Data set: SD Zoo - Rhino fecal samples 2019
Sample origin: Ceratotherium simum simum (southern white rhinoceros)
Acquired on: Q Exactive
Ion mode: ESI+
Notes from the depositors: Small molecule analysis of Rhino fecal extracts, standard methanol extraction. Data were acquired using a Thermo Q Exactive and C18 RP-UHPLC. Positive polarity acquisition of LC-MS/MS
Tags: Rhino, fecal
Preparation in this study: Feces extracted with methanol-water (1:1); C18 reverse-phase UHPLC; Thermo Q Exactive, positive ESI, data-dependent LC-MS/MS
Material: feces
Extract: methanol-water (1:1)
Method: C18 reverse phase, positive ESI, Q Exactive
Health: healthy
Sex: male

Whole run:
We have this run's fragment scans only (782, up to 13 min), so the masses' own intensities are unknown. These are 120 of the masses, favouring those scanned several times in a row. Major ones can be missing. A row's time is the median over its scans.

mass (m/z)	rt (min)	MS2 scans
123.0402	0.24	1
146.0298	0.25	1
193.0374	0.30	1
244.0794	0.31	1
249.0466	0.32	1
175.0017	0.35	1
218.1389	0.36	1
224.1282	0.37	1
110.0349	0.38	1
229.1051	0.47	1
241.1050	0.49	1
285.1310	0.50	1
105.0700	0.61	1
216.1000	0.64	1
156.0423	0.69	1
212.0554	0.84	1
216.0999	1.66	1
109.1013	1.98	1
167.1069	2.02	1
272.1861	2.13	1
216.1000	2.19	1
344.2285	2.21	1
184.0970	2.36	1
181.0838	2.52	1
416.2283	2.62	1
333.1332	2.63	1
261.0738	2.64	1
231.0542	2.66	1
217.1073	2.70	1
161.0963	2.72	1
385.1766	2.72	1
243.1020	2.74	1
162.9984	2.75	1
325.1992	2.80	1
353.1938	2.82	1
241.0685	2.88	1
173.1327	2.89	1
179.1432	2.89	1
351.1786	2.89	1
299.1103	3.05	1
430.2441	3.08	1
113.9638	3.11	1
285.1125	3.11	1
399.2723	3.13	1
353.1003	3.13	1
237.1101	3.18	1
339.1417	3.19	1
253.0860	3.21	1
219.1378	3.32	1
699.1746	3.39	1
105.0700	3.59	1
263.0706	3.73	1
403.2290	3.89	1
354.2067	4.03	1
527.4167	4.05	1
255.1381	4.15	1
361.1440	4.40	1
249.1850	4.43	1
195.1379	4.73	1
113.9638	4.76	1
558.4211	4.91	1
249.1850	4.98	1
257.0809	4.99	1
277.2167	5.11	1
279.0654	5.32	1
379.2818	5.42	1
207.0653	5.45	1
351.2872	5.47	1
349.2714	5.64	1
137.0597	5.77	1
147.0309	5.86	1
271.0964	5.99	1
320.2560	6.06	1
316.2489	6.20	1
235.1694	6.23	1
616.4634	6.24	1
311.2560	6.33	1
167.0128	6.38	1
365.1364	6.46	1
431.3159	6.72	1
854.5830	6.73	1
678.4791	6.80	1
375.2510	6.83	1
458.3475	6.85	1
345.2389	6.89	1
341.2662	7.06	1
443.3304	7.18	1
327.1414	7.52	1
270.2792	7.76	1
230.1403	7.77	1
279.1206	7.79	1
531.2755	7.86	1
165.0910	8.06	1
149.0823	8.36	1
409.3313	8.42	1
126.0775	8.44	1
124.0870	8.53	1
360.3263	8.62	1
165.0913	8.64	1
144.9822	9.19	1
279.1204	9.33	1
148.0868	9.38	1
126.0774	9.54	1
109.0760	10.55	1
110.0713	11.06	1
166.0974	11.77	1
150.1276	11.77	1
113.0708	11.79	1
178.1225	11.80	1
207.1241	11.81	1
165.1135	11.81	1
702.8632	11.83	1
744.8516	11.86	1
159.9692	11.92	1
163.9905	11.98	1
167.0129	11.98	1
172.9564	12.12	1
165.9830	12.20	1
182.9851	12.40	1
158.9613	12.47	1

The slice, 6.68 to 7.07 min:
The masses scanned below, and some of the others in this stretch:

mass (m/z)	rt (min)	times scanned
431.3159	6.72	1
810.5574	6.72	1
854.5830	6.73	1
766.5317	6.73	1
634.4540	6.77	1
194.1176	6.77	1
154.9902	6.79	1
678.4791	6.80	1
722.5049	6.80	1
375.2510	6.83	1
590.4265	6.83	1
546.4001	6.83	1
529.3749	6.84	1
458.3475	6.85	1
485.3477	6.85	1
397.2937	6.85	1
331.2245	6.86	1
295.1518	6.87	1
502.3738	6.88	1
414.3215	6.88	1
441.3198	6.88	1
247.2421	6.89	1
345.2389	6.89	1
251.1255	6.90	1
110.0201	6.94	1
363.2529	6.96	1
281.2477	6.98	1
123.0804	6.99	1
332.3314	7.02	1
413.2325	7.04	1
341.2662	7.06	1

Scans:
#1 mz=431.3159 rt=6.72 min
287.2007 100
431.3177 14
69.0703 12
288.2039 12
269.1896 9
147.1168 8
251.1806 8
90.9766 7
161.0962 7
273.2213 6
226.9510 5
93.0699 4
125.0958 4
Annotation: Likely Ruscogenin, CC1CCC2(OC1)OC1CC3C4CC=C5CC(O)CC(O)C5(C)C4CCC3(C)C1C2C or a close isomer (C27H42O4, [M+H]+). (p = 0.74).
Structure candidates for C27H42O4 [M+H]+, most likely first:
- 17% Ruscogenin, CC1CCC2(OC1)OC1CC3C4CC=C5CC(O)CC(O)C5(C)C4CCC3(C)C1C2C
- 15% Yuccagenin, CC1CCC2(OC1)OC1CC3C4CC=C5CC(O)C(O)CC5(C)C4CCC3(C)C1C2C
- 68% other
Peaks:
- m/z 69.0703 C5H9+
- m/z 93.0699 C7H9+
- m/z 125.0958 C8H13O+
- m/z 147.1168 C11H15+
- m/z 161.0962 C11H13O+
- m/z 269.1896 C19H25O+ loss of C8H18O3
- m/z 273.2213 C19H29O+ loss of C8H14O3
- m/z 287.2007 C19H27O2+ loss of C8H16O2
- m/z 431.3177 precursor

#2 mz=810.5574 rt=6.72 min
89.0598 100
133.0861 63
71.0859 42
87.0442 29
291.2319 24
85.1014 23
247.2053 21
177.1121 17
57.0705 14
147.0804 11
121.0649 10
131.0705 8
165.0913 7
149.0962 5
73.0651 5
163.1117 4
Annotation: Ion C41H80NO14+, likely [M+NH4]+ of C41H76O14; structure open. (p = 0.93). Class: Phenol ethers.
Structure candidates for C41H76O14 [M+NH4]+, most likely first:
- 46% CCCCCCCCCc1ccc(OCCOCCOCCOCCOCCOCCOCCOCCOCCOCCOCCOCCOCCO)cc1
- 7% CCCCCCC(C)(C)c1ccc(OCCOCCOCCOCCOCCOCCOCCOCCOCCOCCOCCOCCOCCO)cc1
- 5% CCC(C)CCC(CC)c1ccc(OCCOCCOCCOCCOCCOCCOCCOCCOCCOCCOCCOCCOCCO)cc1
- 4% CCCCCC(C)(CC)c1ccc(OCCOCCOCCOCCOCCOCCOCCOCCOCCOCCOCCOCCOCCO)cc1
- 38% other
Peaks:
- m/z 57.0705 C4H9+
- m/z 71.0859 C5H11+
- m/z 73.0651 C4H9O+
- m/z 85.1014 C6H13+
- m/z 87.0442 C4H7O2+
- m/z 89.0598 C4H9O2+
- m/z 121.0649 C8H9O+
- m/z 131.0705 C6H11O3+
- m/z 133.0861 C6H13O3+
- m/z 147.0804 C10H11O+
- m/z 149.0962 C10H13O+
- m/z 163.1117 C11H15O+
- m/z 165.0913 C10H13O2+
- m/z 177.1121 C8H17O4+
- m/z 247.2053 C17H27O+
- m/z 291.2319 C19H31O2+

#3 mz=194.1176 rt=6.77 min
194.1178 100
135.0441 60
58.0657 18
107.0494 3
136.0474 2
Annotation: Tentatively (4-carboxyphenyl)methyl-trimethylazanium, C[N+](C)(C)Cc1ccc(C(=O)O)cc1 (C11H16NO2, [M]+). (p = 0.58).
Structure candidates for C11H16NO2 [M]+, most likely first:
- 58% (4-carboxyphenyl)methyl-trimethylazanium, C[N+](C)(C)Cc1ccc(C(=O)O)cc1
- 6% (3-carboxyphenyl)methyl-trimethylazanium, C[N+](C)(C)Cc1cccc(C(=O)O)c1
- 36% other
Peaks:
- m/z 58.0657 C3H8N+ loss of C8H8O2
- m/z 107.0494 C7H7O+ loss of C4H9NO
- m/z 135.0441 C8H7O2+ loss of C3H9N
- m/z 194.1178 precursor

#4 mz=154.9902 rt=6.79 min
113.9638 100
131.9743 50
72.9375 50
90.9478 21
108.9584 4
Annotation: Likely inorganic or metal-containing ion. (p = 0.80)

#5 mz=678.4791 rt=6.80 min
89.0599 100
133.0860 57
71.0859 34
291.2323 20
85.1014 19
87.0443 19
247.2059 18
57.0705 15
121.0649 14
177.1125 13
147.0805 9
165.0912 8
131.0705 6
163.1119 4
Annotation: [M+NH4]+ of C35H64O11; a weak lead is CCCCCCCCCc1ccc(OCCOCCOCCOCCOCCOCCOCCOCCOCCOCCO)cc1 or something close to it. (p = 0.52).
Structure candidates for C35H64O11 [M+NH4]+, most likely first:
- 18% CCCCCCCCCc1ccc(OCCOCCOCCOCCOCCOCCOCCOCCOCCOCCO)cc1
- 14% CCCCCCC(C)(C)c1ccc(OCCOCCOCCOCCOCCOCCOCCOCCOCCOCCO)cc1
- 6% CC(C)CC(C)CC(C)c1ccc(OCCOCCOCCOCCOCCOCCOCCOCCOCCOCCO)cc1
- 62% other
Peaks:
- m/z 57.0705 C4H9+
- m/z 71.0859 C5H11+
- m/z 85.1014 C6H13+
- m/z 87.0443 C4H7O2+
- m/z 89.0599 C4H9O2+
- m/z 121.0649 C8H9O+
- m/z 131.0705 C6H11O3+
- m/z 133.0860 C6H13O3+
- m/z 147.0805 C10H11O+
- m/z 163.1119 C11H15O+
- m/z 165.0912 C10H13O2+
- m/z 177.1125 C8H17O4+
- m/z 247.2059 C17H27O+
- m/z 291.2323 C19H31O2+

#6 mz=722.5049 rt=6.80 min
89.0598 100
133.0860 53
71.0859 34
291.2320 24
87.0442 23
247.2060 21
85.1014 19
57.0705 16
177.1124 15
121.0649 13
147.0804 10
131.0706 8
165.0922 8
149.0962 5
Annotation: [M+NH4]+ of C37H68O12; a weak lead is CCCCCCCCCc1ccc(OCCOCCOCCOCCOCCOCCOCCOCCOCCOCCOCCO)cc1 or something close to it. (p = 0.53). Class: Phenol ethers.
Structure candidates for C37H68O12 [M+NH4]+, most likely first:
- 37% CCCCCCCCCc1ccc(OCCOCCOCCOCCOCCOCCOCCOCCOCCOCCOCCO)cc1
- 11% CCCCCCC(C)(C)c1ccc(OCCOCCOCCOCCOCCOCCOCCOCCOCCOCCOCCO)cc1
- 6% CCC(C)CCC(CC)c1ccc(OCCOCCOCCOCCOCCOCCOCCOCCOCCOCCOCCO)cc1
- 46% other
Peaks:
- m/z 57.0705 C4H9+
- m/z 71.0859 C5H11+
- m/z 85.1014 C6H13+
- m/z 87.0442 C4H7O2+
- m/z 89.0598 C4H9O2+
- m/z 121.0649 C8H9O+
- m/z 131.0706 C6H11O3+
- m/z 133.0860 C6H13O3+
- m/z 147.0804 C10H11O+
- m/z 149.0962 C10H13O+
- m/z 177.1124 C8H17O4+
- m/z 247.2060 C17H27O+
- m/z 291.2320 C19H31O2+

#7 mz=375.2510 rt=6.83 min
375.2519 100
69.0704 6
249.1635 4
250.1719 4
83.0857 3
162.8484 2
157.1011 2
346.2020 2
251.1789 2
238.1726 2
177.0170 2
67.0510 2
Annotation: Tentative composition C21H36NaO4+. This scan alone may not settle the call. (p = 0.86).
Peaks:
- m/z 69.0704 C5H9+
- m/z 83.0857 C6H11+
- m/z 157.1011 C12H13+
- m/z 177.0170 C7H6NaO4+ loss of C14H30
- m/z 238.1726 C18H22+•
- m/z 251.1789 C19H23+
- m/z 375.2519 precursor

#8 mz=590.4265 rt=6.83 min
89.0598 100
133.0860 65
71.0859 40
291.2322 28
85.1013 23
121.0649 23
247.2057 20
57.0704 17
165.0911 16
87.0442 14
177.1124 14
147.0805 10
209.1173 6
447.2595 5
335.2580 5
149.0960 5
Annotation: [M+NH4]+ of C31H56O9; a weak lead is CCCCCCCCCc1ccc(OCCOCCOCCOCCOCCOCCOCCOCCO)cc1 or something close to it. (p = 0.52). Class: Phenol ethers.
Structure candidates for C31H56O9 [M+NH4]+, most likely first:
- 30% CCCCCCCCCc1ccc(OCCOCCOCCOCCOCCOCCOCCOCCO)cc1
- 20% CCCCCCC(C)(C)c1ccc(OCCOCCOCCOCCOCCOCCOCCOCCO)cc1
- 50% other
Peaks:
- m/z 57.0704 C4H9+
- m/z 71.0859 C5H11+
- m/z 85.1013 C6H13+
- m/z 87.0442 C4H7O2+
- m/z 121.0649 C8H9O+
- m/z 147.0805 C10H11O+
- m/z 149.0960 C10H13O+
- m/z 165.0911 C10H13O2+
- m/z 209.1173 C12H17O3+
- m/z 247.2057 C17H27O+
- m/z 291.2322 C19H31O2+
- m/z 447.2595 C22H39O9+ loss of C9H21N

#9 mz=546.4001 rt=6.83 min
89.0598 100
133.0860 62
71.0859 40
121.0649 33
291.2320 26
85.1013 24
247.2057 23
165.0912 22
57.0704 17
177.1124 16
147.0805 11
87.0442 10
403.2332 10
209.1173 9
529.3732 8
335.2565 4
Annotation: [M+NH4]+ of C29H52O8; a weak lead is CCCCCCCCCc1ccc(OCCOCCOCCOCCOCCOCCOCCO)cc1 or something close to it. (p = 0.52). Class: Benzene and substituted derivatives.
Structure candidates for C29H52O8 [M+NH4]+, most likely first:
- 22% CCCCCCCCCc1ccc(OCCOCCOCCOCCOCCOCCOCCO)cc1
- 18% CCCCCCC(C)(C)c1ccc(OCCOCCOCCOCCOCCOCCOCCO)cc1
- 60% other
Peaks:
- m/z 57.0704 C4H9+
- m/z 71.0859 C5H11+
- m/z 85.1013 C6H13+
- m/z 87.0442 C4H7O2+
- m/z 121.0649 C8H9O+
- m/z 147.0805 C10H11O+
- m/z 165.0912 C10H13O2+
- m/z 209.1173 C12H17O3+
- m/z 247.2057 C17H27O+
- m/z 291.2320 C19H31O2+
- m/z 403.2332 C20H35O8+ loss of C9H21N
- m/z 529.3732 C29H53O8+ loss of NH3

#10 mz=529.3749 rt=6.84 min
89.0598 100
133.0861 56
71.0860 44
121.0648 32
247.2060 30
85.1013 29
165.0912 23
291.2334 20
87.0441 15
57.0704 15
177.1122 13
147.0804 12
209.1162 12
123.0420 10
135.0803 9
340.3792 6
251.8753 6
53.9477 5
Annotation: Elutes with scan 9, and the two masses fit one molecule, C29H52O8, as [M+NH4]+ there and [M+H]+ here. That would make the ion C29H53O8+.
Structure candidates for C29H52O8 [M+H]+, most likely first:
- 43% CCCCCCCCCc1ccc(OCCOCCOCCOCCOCCOCCOCCO)cc1
- 5% CCCCCCC(C)(C)c1ccc(OCCOCCOCCOCCOCCOCCOCCO)cc1
- 3% CCCCCCCCCc1ccccc1OCCOCCOCCOCCOCCOCCOCCO
- 49% other
Peaks:
- m/z 57.0704 C4H9+
- m/z 71.0860 C5H11+
- m/z 85.1013 C6H13+
- m/z 87.0441 C4H7O2+
- m/z 121.0648 C8H9O+
- m/z 135.0803 C9H11O+
- m/z 147.0804 C10H11O+
- m/z 165.0912 C10H13O2+
- m/z 247.2060 C17H27O+

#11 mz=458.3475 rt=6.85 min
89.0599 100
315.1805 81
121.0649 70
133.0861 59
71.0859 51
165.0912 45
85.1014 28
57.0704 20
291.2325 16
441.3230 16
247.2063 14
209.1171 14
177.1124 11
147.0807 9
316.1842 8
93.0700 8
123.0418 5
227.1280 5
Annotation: Ion C25H48NO6+, likely [M+NH4]+ of C25H44O6; structure open. (p = 0.97). Class: Benzene and substituted derivatives.
Structure candidates for C25H44O6 [M+NH4]+, most likely first:
- 28% CCCCCCC(C)(C)c1ccc(OCCOCCOCCOCCOCCO)cc1
- 14% CCCCCCCCCc1ccc(OCCOCCOCCOCCOCCO)cc1
- 58% other
Peaks:
- m/z 57.0704 C4H9+
- m/z 71.0859 C5H11+
- m/z 85.1014 C6H13+
- m/z 93.0700 C7H9+
- m/z 121.0649 C8H9O+
- m/z 147.0807 C10H11O+
- m/z 165.0912 C10H13O2+
- m/z 209.1171 C12H17O3+
- m/z 227.1280 C12H19O4+
- m/z 247.2063 C17H27O+
- m/z 315.1805 C16H27O6+ loss of C9H21N

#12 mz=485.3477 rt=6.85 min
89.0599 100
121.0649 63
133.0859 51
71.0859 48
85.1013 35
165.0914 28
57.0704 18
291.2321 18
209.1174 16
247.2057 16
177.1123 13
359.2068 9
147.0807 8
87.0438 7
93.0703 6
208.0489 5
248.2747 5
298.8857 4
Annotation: [M+H]+ of C27H48O7; a weak lead is CCCCCCCCCc1ccc(OCCOCCOCCOCCOCCOCCO)cc1 or something close to it. (p = 0.53). Class: Phenol ethers.
Structure candidates for C27H48O7 [M+H]+, most likely first:
- 32% CCCCCCCCCc1ccc(OCCOCCOCCOCCOCCOCCO)cc1
- 12% CCCCCCC(C)(C)c1ccc(OCCOCCOCCOCCOCCOCCO)cc1
- 4% CCC(C)CCC(CC)c1ccc(OCCOCCOCCOCCOCCOCCO)cc1
- 52% other
Peaks:
- m/z 57.0704 C4H9+
- m/z 71.0859 C5H11+
- m/z 85.1013 C6H13+
- m/z 87.0438 C4H7O2+
- m/z 93.0703 C7H9+
- m/z 121.0649 C8H9O+
- m/z 147.0807 C10H11O+
- m/z 165.0914 C10H13O2+
- m/z 209.1174 C12H17O3+
- m/z 247.2057 C17H27O+
- m/z 291.2321 C19H31O2+ loss of C8H18O5
- m/z 359.2068 C18H31O7+ loss of C9H18

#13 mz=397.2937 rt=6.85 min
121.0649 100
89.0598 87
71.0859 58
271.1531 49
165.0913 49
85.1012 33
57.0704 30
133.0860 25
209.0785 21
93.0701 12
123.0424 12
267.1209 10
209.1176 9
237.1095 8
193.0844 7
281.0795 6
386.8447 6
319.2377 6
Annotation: Ion C23H41O5+, likely [M+H]+ of C23H40O5; structure open. (p = 0.96).
Structure candidates for C23H40O5 [M+H]+, most likely first:
- 17% CCCCCCC(C)(C)c1ccc(OCCOCCOCCOCCO)cc1
- 15% nonoxynol 4, CCCCCCCCCc1ccc(OCCOCCOCCOCCO)cc1
- 68% other
Peaks:
- m/z 57.0704 C4H9+
- m/z 71.0859 C5H11+
- m/z 85.1012 C6H13+
- m/z 93.0701 C7H9+
- m/z 121.0649 C8H9O+
- m/z 165.0913 C10H13O2+
- m/z 209.1176 C12H17O3+ loss of C11H24O2

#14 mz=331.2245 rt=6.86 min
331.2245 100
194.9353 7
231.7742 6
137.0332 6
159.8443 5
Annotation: Tentative composition C19H32NaO3+. This ion alone may not settle the call.

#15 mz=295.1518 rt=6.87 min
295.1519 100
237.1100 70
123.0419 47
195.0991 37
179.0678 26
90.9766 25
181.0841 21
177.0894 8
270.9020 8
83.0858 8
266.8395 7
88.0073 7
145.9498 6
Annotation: Ion C14H24NaO5+, likely [M+Na]+ of C14H24O5; structure open. (p = 0.80).
Structure candidates for C14H24O5 [M+Na]+, most likely first:
- 10% CC(CC1COC(C)(C)O1)C1OC(C)(C)OC1C=O
- 5% CC=CC1OC(C)(C)OC1C(O)C1COC(C)(C)O1
- 85% other
Peaks:
- m/z 83.0858 C6H11+
- m/z 123.0419 C5H8NaO2+ loss of C9H16O3
- m/z 177.0894 C9H14NaO2+ loss of C5H10O3
- m/z 179.0678 C8H12NaO3+ loss of C6H12O2
- m/z 181.0841 C8H14NaO3+ loss of C6H10O2
- m/z 195.0991 C9H16NaO3+ loss of C5H8O2
- m/z 237.1100 C11H18NaO4+ loss of C3H6O
- m/z 295.1519 precursor

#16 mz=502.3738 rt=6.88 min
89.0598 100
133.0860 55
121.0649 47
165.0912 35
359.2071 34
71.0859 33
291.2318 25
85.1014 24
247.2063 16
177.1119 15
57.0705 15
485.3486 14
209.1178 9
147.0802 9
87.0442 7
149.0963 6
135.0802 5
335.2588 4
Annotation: Elutes with scan 12, and together they fit one molecule, C27H48O7, as [M+H]+ there and [M+NH4]+ here. So this ion is probably C27H52NO7+.
Peaks:
- m/z 57.0705 C4H9+
- m/z 71.0859 C5H11+
- m/z 85.1014 C6H13+
- m/z 87.0442 C4H7O2+
- m/z 121.0649 C8H9O+
- m/z 135.0802 C9H11O+
- m/z 147.0802 C10H11O+
- m/z 149.0963 C10H13O+
- m/z 165.0912 C10H13O2+
- m/z 209.1178 C12H17O3+
- m/z 247.2063 C17H27O+
- m/z 359.2071 C18H31O7+ loss of C9H21N
- m/z 485.3486 C27H49O7+ loss of NH3

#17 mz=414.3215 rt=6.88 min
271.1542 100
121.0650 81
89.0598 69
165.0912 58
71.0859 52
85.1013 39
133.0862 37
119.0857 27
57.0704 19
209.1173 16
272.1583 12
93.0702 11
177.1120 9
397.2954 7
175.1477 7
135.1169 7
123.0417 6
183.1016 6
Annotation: Elutes with scan 13, and together they fit one molecule, C23H40O5, as [M+H]+ there and [M+NH4]+ here. [M+NH4]+ of C23H40O5; a weak lead is nonoxynol 4, CCCCCCCCCc1ccc(OCCOCCOCCOCCO)cc1 or something close to it. (p = 0.51).
Peaks:
- m/z 57.0704 C4H9+
- m/z 71.0859 C5H11+
- m/z 85.1013 C6H13+
- m/z 93.0702 C7H9+
- m/z 119.0857 C9H11+
- m/z 121.0650 C8H9O+
- m/z 135.1169 C10H15+
- m/z 165.0912 C10H13O2+
- m/z 175.1477 C13H19+
- m/z 183.1016 C10H15O3+
- m/z 209.1173 C12H17O3+
- m/z 271.1542 C14H23O5+ loss of C9H21N
- m/z 397.2954 C23H41O5+ loss of NH3

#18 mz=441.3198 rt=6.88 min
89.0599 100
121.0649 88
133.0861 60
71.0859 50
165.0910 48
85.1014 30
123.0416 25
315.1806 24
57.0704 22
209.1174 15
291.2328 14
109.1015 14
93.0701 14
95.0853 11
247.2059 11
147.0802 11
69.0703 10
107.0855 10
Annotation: Appears at about the same time as scan 11, and together they fit one molecule, C25H44O6, as [M+NH4]+ there and [M+H]+ here. [M+H]+ of C25H44O6; a weak lead is CCCCCCCCCc1ccc(OCCOCCOCCOCCOCCO)cc1 or something close to it. (p = 0.52).
Structure candidates for C25H44O6 [M+H]+, most likely first:
- 28% CCCCCCCCCc1ccc(OCCOCCOCCOCCOCCO)cc1
- 14% CCCCCCC(C)(C)c1ccc(OCCOCCOCCOCCOCCO)cc1
- 58% other
Peaks:
- m/z 57.0704 C4H9+
- m/z 69.0703 C5H9+
- m/z 71.0859 C5H11+
- m/z 85.1014 C6H13+
- m/z 93.0701 C7H9+
- m/z 95.0853 C7H11+
- m/z 107.0855 C8H11+
- m/z 109.1015 C8H13+
- m/z 121.0649 C8H9O+
- m/z 147.0802 C10H11O+
- m/z 165.0910 C10H13O2+
- m/z 209.1174 C12H17O3+
- m/z 247.2059 C17H27O+ loss of C8H18O5
- m/z 291.2328 C19H31O2+ loss of C6H14O4
- m/z 315.1806 C16H27O6+ loss of C9H18

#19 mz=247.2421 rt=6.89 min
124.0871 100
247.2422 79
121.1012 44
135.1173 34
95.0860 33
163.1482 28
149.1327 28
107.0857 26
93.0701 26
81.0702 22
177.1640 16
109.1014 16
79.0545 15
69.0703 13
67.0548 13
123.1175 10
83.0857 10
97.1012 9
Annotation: The ion is C18H31+. (p = 1.00).
Structure candidates, most likely first:
- 16% octadeca-7,9,12-trien-6-ol, CCCCCC=CCC=CC=CC(O)CCCCC as [M+H-H2O]+
- 8% octadeca-9,12,15-trien-8-ol, CCC=CCC=CCC=CC(O)CCCCCCC as [M+H-H2O]+
- 6% octadeca-3,6,9,12-tetraene, CCC=CCC=CCC=CCC=CCCCCC as [M+H]+
- 70% other
Peaks:
- m/z 67.0548 C5H7+ loss of C13H24
- m/z 69.0703 C5H9+ loss of C13H22
- m/z 79.0545 C6H7+ loss of C12H24
- m/z 81.0702 C6H9+ loss of C12H22
- m/z 83.0857 C6H11+ loss of C12H20
- m/z 93.0701 C7H9+ loss of C11H22
- m/z 95.0860 C7H11+ loss of C11H20
- m/z 97.1012 C7H13+ loss of C11H18
- m/z 107.0857 C8H11+ loss of C10H20
- m/z 109.1014 C8H13+ loss of C10H18
- m/z 121.1012 C9H13+ loss of C9H18
- m/z 123.1175 C9H15+ loss of C9H16
- m/z 135.1173 C10H15+ loss of C8H16
- m/z 149.1327 C11H17+ loss of C7H14
- m/z 163.1482 C12H19+ loss of C6H12
- m/z 177.1640 C13H21+ loss of C5H10
- m/z 247.2422 precursor

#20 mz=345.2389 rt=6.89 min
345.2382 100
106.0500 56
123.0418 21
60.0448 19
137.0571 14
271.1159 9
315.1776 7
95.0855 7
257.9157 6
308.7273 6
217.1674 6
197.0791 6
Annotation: Low-mass fragments fit 106.0500 C3H8NO3+, 95.0855 C7H11+, 60.0448 C2H6NO+. Formula: undetermined. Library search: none.

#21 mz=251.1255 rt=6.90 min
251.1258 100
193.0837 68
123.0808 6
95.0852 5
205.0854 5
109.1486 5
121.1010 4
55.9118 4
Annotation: Ion C12H20NaO4+, likely [M+Na]+ of C12H20O4; structure open. (p = 0.71).
Peaks:
- m/z 95.0852 C7H11+ loss of C5H9NaO4
- m/z 121.1010 C9H13+ loss of C3H7NaO4
- m/z 123.0808 C8H11O+ loss of C4H9NaO3
- m/z 193.0837 C9H14NaO3+ loss of C3H6O
- m/z 251.1258 precursor

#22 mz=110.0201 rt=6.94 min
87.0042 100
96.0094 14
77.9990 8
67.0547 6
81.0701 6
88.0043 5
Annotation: Formula: undetermined. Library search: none.

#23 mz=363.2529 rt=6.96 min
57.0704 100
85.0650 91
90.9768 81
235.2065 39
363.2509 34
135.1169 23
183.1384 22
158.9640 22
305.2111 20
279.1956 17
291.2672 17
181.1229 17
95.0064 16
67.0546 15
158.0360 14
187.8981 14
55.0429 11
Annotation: Ion C22H35O4+, likely [M+H]+ of C22H34O4; structure open. (p = 0.71). Class: Phenol esters.
Structure candidates for C22H34O4 [M+H]+, most likely first:
- 15% (4-hexyl-2-pentanoyloxyphenyl) pentanoate, CCCCCCc1ccc(OC(=O)CCCC)c(OC(=O)CCCC)c1
- 7% [4-hexyl-2-(3-methylbutanoyloxy)phenyl] 3-methylbutanoate, CCCCCCc1ccc(OC(=O)CC(C)C)c(OC(=O)CC(C)C)c1
- 6% (3-hexyl-2-pentanoyloxyphenyl) pentanoate, CCCCCCc1cccc(OC(=O)CCCC)c1OC(=O)CCCC
- 72% other
Peaks:
- m/z 57.0704 C4H9+
- m/z 67.0546 C5H7+
- m/z 85.0650 C5H9O+
- m/z 135.1169 C10H15+
- m/z 158.0360 C10H6O2+•
- m/z 181.1229 C11H17O2+ loss of C11H18O2
- m/z 183.1384 C11H19O2+ loss of C11H16O2
- m/z 235.2065 C16H27O+ loss of C6H8O3
- m/z 279.1956 C17H27O3+ loss of C5H8O
- m/z 305.2111 C19H29O3+ loss of C3H6O
- m/z 363.2509 precursor

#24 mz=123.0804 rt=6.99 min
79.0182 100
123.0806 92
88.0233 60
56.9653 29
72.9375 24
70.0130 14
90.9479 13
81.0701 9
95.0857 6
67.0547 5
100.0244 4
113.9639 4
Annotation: Ion C8H11O+, likely [M+H]+ of C8H10O; structure open.

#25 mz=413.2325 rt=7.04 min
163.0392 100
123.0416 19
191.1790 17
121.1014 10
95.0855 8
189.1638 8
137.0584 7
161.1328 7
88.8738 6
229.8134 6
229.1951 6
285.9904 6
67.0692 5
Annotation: The ion is C25H33O5+. (p = 0.97).
Structure candidates for C25H34O6 [M+H-H2O]+, most likely first:
- 5% Hongoquercin B, CC(=O)OC1CCC2(C)C3Cc4c(cc(C)c(C(=O)O)c4O)OC3(C)CCC2C1(C)C
- 5% Stachybotrysin B, CC(=O)OC1CCC2(C)C(CCC(C)C23Cc2c(O)cc(CO)c(C=O)c2O3)C1(C)C
- 90% other
Peaks:
- m/z 95.0855 C7H11+
- m/z 121.1014 C9H13+
- m/z 161.1328 C12H17+
- m/z 163.0392 C9H7O3+
- m/z 189.1638 C14H21+
- m/z 191.1790 C14H23+
- m/z 229.1951 C17H25+ loss of C8H8O5

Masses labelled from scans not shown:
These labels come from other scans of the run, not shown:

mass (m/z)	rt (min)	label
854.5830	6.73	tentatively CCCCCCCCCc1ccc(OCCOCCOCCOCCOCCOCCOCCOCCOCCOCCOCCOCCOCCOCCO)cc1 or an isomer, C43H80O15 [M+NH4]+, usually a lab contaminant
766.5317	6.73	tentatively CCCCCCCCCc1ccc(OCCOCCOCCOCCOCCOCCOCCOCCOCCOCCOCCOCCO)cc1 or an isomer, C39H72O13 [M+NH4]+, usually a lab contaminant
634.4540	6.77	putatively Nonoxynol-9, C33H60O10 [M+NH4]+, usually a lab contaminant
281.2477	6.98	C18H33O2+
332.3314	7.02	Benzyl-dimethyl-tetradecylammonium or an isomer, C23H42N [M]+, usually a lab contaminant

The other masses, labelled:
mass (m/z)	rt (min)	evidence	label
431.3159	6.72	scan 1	likely Ruscogenin or an isomer, C27H42O4 [M+H]+
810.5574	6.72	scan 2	probably C41H76O14 [M+NH4]+, in a PEG-type series, so probably a contaminant
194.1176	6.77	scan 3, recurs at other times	tentatively (4-carboxyphenyl)methyl-trimethylazanium, C11H16NO2 [M]+, usually a lab contaminant (perhaps background, or a peak's tail)
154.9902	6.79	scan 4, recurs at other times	probably an inorganic or metal-containing ion (perhaps background, or a peak's tail)
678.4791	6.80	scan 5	tentatively CCCCCCCCCc1ccc(OCCOCCOCCOCCOCCOCCOCCOCCOCCOCCO)cc1 or an isomer, C35H64O11 [M+NH4]+, usually a lab contaminant
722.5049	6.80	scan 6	tentatively CCCCCCCCCc1ccc(OCCOCCOCCOCCOCCOCCOCCOCCOCCOCCOCCO)cc1 or an isomer, C37H68O12 [M+NH4]+, usually a lab contaminant
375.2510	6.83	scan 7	tentatively C21H36NaO4+
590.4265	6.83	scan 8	tentatively CCCCCCCCCc1ccc(OCCOCCOCCOCCOCCOCCOCCOCCO)cc1 or an isomer, C31H56O9 [M+NH4]+, usually a lab contaminant
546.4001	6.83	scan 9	tentatively CCCCCCCCCc1ccc(OCCOCCOCCOCCOCCOCCOCCO)cc1 or an isomer, C29H52O8 [M+NH4]+, usually a lab contaminant
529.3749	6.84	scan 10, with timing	probably [M+H]+ of the molecule that gives 546.4001 (tentatively CCCCCCCCCc1ccc(OCCOCCOCCOCCOCCOCCOCCO)cc1 or an isomer), usually a lab contaminant
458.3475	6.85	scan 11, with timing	probably [M+NH4]+ of the molecule that gives 441.3198 (tentatively CCCCCCCCCc1ccc(OCCOCCOCCOCCOCCO)cc1 or an isomer), usually a lab contaminant
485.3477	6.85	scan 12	tentatively CCCCCCCCCc1ccc(OCCOCCOCCOCCOCCOCCO)cc1 or an isomer, C27H48O7 [M+H]+, usually a lab contaminant
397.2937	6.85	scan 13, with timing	probably [M+H]+ of the molecule that gives 414.3215 (tentatively nonoxynol 4 or an isomer), usually a lab contaminant
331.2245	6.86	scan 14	tentatively C19H32NaO3+
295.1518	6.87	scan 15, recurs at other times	probably C14H24O5 [M+Na]+ (perhaps background, or a peak's tail)
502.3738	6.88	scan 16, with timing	probably [M+NH4]+ of the molecule that gives 485.3477 (tentatively CCCCCCCCCc1ccc(OCCOCCOCCOCCOCCOCCO)cc1 or an isomer), usually a lab contaminant
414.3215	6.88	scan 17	tentatively nonoxynol 4 or an isomer, C23H40O5 [M+NH4]+, usually a lab contaminant
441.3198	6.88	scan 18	tentatively CCCCCCCCCc1ccc(OCCOCCOCCOCCOCCO)cc1 or an isomer, C25H44O6 [M+H]+, usually a lab contaminant
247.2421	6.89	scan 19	C18H31+
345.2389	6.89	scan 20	unknown
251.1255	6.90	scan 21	probably C12H20O4 [M+Na]+
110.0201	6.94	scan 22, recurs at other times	unknown (perhaps background, or a peak's tail)
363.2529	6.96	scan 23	probably C22H34O4 [M+H]+
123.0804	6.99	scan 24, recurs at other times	probably C8H10O [M+H]+ (perhaps background, or a peak's tail)
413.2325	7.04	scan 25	C25H33O5+
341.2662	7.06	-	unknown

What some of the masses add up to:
- At 6.83 min, 2 masses probably come from one molecule, tentatively CCCCCCCCCc1ccc(OCCOCCOCCOCCOCCOCCOCCO)cc1 or an isomer (C29H52O8), usually a lab contaminant: 546.4001 [M+NH4]+ and 529.3749 [M+H]+.
- At 6.85 min, 2 masses probably come from one molecule, tentatively CCCCCCCCCc1ccc(OCCOCCOCCOCCOCCOCCO)cc1 or an isomer (C27H48O7), usually a lab contaminant: 485.3477 [M+H]+ and 502.3738 [M+NH4]+.
- At 6.88 min, 2 masses probably come from one molecule, tentatively nonoxynol 4 or an isomer (C23H40O5), usually a lab contaminant: 414.3215 [M+NH4]+ and 397.2937 [M+H]+.
- At 6.88 min, 2 masses probably come from one molecule, tentatively CCCCCCCCCc1ccc(OCCOCCOCCOCCOCCO)cc1 or an isomer (C25H44O6), usually a lab contaminant: 441.3198 [M+H]+ and 458.3475 [M+NH4]+.